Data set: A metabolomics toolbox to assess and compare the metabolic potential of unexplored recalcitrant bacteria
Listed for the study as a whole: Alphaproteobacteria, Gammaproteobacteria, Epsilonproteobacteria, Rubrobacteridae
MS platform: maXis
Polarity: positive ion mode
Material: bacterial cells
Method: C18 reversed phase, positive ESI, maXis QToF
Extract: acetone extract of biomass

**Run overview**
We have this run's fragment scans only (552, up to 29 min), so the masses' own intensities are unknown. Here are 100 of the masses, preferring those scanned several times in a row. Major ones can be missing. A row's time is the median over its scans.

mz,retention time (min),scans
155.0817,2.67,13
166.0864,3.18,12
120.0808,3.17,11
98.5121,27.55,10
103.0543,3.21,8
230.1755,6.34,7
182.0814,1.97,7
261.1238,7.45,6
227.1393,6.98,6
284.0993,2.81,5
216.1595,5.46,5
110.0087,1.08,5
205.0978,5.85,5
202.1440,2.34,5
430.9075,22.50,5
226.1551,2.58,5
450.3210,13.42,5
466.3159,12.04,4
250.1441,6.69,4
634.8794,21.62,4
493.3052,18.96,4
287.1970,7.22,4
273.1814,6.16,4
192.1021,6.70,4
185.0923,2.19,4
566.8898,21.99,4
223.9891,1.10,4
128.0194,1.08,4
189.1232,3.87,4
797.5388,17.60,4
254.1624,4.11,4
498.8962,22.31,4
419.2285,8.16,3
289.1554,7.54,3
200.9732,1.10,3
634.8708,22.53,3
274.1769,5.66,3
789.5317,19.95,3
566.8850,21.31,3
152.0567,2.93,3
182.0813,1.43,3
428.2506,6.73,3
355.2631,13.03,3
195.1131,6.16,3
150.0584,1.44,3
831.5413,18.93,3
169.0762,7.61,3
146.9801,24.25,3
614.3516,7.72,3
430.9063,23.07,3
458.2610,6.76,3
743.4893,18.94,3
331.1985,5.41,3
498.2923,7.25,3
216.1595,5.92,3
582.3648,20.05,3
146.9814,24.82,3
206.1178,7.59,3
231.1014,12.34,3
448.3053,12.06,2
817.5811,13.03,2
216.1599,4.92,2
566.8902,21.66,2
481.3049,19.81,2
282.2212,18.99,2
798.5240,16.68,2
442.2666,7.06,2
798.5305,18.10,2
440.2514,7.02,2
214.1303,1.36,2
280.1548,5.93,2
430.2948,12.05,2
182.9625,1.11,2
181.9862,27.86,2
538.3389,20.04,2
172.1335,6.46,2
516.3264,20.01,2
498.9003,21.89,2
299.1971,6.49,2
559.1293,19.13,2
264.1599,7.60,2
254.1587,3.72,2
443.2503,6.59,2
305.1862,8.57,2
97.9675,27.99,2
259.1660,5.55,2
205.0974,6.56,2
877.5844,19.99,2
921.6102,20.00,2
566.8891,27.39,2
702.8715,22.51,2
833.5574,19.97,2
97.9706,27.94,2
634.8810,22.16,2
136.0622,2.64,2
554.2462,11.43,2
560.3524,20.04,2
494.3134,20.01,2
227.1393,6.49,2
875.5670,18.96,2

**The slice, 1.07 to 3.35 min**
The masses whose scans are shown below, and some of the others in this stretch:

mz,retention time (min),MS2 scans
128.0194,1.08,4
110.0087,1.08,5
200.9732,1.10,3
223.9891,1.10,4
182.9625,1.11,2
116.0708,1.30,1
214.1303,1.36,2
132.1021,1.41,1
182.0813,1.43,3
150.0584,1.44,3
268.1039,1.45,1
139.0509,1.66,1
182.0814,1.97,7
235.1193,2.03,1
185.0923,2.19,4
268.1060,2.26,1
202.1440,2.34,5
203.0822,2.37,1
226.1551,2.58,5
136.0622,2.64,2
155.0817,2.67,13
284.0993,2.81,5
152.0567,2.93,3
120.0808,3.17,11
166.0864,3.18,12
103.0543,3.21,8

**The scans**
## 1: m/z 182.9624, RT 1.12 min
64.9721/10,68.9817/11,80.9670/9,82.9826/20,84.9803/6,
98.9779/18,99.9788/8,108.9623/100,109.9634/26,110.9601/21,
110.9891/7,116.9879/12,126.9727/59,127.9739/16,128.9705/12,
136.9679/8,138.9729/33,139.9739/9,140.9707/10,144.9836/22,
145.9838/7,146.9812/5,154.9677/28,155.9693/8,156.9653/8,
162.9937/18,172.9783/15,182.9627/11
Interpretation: Likely inorganic or metal-containing ion.

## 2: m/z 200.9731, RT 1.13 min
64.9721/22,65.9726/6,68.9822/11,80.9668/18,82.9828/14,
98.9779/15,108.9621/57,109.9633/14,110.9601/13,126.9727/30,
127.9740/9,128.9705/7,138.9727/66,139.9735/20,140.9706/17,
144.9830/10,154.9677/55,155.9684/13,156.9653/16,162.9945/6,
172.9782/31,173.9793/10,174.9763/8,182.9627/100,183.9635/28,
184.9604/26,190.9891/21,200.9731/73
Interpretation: Likely inorganic or metal-containing ion.

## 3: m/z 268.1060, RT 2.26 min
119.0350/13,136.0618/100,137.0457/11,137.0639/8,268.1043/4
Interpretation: [M+H]+ of C10H13N5O4; best candidate, uncertain: Adenosine, Nc1ncnc2c1ncn2C1OC(CO)C(O)C1O. Likely class: Purine nucleosides.
Ranked candidates for C10H13N5O4 [M+H]+:
  0.67 Adenosine, Nc1ncnc2c1ncn2C1OC(CO)C(O)C1O
  0.33 other

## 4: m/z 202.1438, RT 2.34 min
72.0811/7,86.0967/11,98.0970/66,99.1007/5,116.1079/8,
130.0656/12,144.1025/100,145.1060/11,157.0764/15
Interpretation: Likely CC(=O)CC(C)NC(C(=O)O)C(C)C (C10H19NO3, [M+H]+). Likely class: Carboxylic acids and derivatives.
Ranked candidates for C10H19NO3 [M+H]+:
  0.71 CC(=O)CC(C)NC(C(=O)O)C(C)C
  0.29 other

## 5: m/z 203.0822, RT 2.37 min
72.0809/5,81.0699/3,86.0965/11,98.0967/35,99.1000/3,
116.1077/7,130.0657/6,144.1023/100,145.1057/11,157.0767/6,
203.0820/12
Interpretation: Small ions: 130.0657 C9H8N+.

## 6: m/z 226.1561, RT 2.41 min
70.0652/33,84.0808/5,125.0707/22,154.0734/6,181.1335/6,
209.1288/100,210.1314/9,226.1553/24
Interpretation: Mass differences fit NH3 to 209.1288. Ion C11H20N3O2+, likely [M+H]+ of C11H19N3O2; structure open.

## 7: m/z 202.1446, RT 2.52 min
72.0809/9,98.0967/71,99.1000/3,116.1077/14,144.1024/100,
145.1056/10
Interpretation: Likely CC(=O)CC(C)NC(C(=O)O)C(C)C (C10H19NO3, [M+H]+). Likely class: Carboxylic acids and derivatives.
Ranked candidates for C10H19NO3 [M+H]+:
  0.72 CC(=O)CC(C)NC(C(=O)O)C(C)C
  0.28 other

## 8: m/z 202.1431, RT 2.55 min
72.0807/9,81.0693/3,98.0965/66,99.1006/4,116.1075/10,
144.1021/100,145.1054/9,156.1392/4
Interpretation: Likely CC(=O)CC(C)NC(C(=O)O)C(C)C (C10H19NO3, [M+H]+). Likely class: Carboxylic acids and derivatives.
Ranked candidates for C10H19NO3 [M+H]+:
  0.72 CC(=O)CC(C)NC(C(=O)O)C(C)C
  0.28 other

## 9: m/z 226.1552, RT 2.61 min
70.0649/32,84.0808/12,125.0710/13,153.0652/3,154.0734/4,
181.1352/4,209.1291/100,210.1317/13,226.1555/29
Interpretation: Ion C11H20N3O2+, likely [M+H]+ of C11H19N3O2; structure open. Likely class: Carboxylic acids and derivatives.

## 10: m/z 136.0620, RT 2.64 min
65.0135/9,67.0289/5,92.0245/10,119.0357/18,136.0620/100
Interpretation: Composition C5H6N5+; not identified further.

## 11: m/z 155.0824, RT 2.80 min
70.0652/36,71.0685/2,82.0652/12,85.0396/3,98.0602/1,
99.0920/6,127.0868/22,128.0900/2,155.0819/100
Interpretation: Cyclo-prolylglycine, O=C1NCC(=O)N2CCCC12 or a close isomer (C7H10N2O2, [M+H]+). Likely class: Carboxylic acids and derivatives.

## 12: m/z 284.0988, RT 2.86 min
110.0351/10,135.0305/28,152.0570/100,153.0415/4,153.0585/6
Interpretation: Ion C10H14N5O5+, likely [M+H]+ of C10H13N5O5; structure open.
Ranked candidates for C10H13N5O5 [M+H]+:
  0.43 Guanosine, Nc1nc2c(ncn2C2OC(CO)C(O)C2O)c(=O)[nH]1
  0.57 other

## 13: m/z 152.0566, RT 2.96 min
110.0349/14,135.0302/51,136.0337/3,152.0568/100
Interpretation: Composition C5H6N5O+; not identified further. Likely class: Imidazopyrimidines.

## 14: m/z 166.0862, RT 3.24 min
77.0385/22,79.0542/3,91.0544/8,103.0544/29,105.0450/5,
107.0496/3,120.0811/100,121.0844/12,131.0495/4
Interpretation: Phenylalanine, NC(Cc1ccccc1)C(=O)O; C9H11NO2, [M+H]+. No standard was run. Likely class: Carboxylic acids and derivatives.
Ranked candidates for C9H11NO2 [M+H]+:
  0.93 Phenylalanine, NC(Cc1ccccc1)C(=O)O
  0.07 other

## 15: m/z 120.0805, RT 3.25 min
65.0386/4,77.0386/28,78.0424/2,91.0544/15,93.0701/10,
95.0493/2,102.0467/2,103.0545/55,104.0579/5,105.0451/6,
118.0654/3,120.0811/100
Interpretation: Composition C8H10N+; not identified further.

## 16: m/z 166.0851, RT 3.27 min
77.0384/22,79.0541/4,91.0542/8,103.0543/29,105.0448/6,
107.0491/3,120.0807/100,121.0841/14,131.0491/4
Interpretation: Phenylalanine, NC(Cc1ccccc1)C(=O)O; C9H11NO2, [M+H]+. No standard was run. Likely class: Carboxylic acids and derivatives.
Ranked candidates for C9H11NO2 [M+H]+:
  0.93 Phenylalanine, NC(Cc1ccccc1)C(=O)O
  0.07 other

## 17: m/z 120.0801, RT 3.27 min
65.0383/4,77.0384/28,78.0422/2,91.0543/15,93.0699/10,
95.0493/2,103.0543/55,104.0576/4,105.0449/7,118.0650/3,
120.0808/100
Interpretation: Composition C8H10N+; not identified further.

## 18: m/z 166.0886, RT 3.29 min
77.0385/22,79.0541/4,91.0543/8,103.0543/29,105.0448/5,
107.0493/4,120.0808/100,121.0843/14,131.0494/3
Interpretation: No confident match or formula.

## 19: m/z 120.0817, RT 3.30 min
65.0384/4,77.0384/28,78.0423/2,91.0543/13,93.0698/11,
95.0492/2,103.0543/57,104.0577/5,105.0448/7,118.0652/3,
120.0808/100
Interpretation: Composition C8H10N+; not identified further.

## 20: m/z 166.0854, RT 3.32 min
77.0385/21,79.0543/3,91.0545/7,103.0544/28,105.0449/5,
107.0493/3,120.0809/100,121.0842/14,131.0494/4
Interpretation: Phenylalanine, NC(Cc1ccccc1)C(=O)O; C9H11NO2, [M+H]+. No standard was run. Likely class: Carboxylic acids and derivatives.
Ranked candidates for C9H11NO2 [M+H]+:
  0.93 Phenylalanine, NC(Cc1ccccc1)C(=O)O
  0.07 other

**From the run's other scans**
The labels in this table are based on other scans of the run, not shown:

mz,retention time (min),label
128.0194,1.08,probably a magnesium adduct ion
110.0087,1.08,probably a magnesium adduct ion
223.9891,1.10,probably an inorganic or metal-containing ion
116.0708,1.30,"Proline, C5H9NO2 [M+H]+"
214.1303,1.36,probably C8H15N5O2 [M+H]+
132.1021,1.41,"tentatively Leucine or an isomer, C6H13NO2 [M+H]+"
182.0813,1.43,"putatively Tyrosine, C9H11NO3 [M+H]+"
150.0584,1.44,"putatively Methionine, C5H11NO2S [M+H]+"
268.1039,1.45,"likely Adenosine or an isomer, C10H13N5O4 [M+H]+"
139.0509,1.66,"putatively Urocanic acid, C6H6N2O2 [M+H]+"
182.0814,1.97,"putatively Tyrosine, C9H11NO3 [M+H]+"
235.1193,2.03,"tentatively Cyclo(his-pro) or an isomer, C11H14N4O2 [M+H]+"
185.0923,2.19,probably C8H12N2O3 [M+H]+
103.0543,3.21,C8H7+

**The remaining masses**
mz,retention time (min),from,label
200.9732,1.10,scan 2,probably an inorganic or metal-containing ion
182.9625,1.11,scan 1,probably an inorganic or metal-containing ion
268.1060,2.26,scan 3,"tentatively Adenosine, C10H13N5O4 [M+H]+"
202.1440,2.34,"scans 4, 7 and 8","likely CC(=O)CC(C)NC(C(=O)O)C(C)C, C10H19NO3 [M+H]+"
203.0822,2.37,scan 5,no label
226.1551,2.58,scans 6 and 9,probably C11H19N3O2 [M+H]+
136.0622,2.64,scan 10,C5H6N5+
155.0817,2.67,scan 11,"Cyclo-prolylglycine or an isomer, C7H10N2O2 [M+H]+"
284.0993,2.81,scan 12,probably C10H13N5O5 [M+H]+
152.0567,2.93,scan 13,C5H6N5O+
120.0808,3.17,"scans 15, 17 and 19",C8H10N+
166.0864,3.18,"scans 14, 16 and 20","Phenylalanine, C9H11NO2 [M+H]+"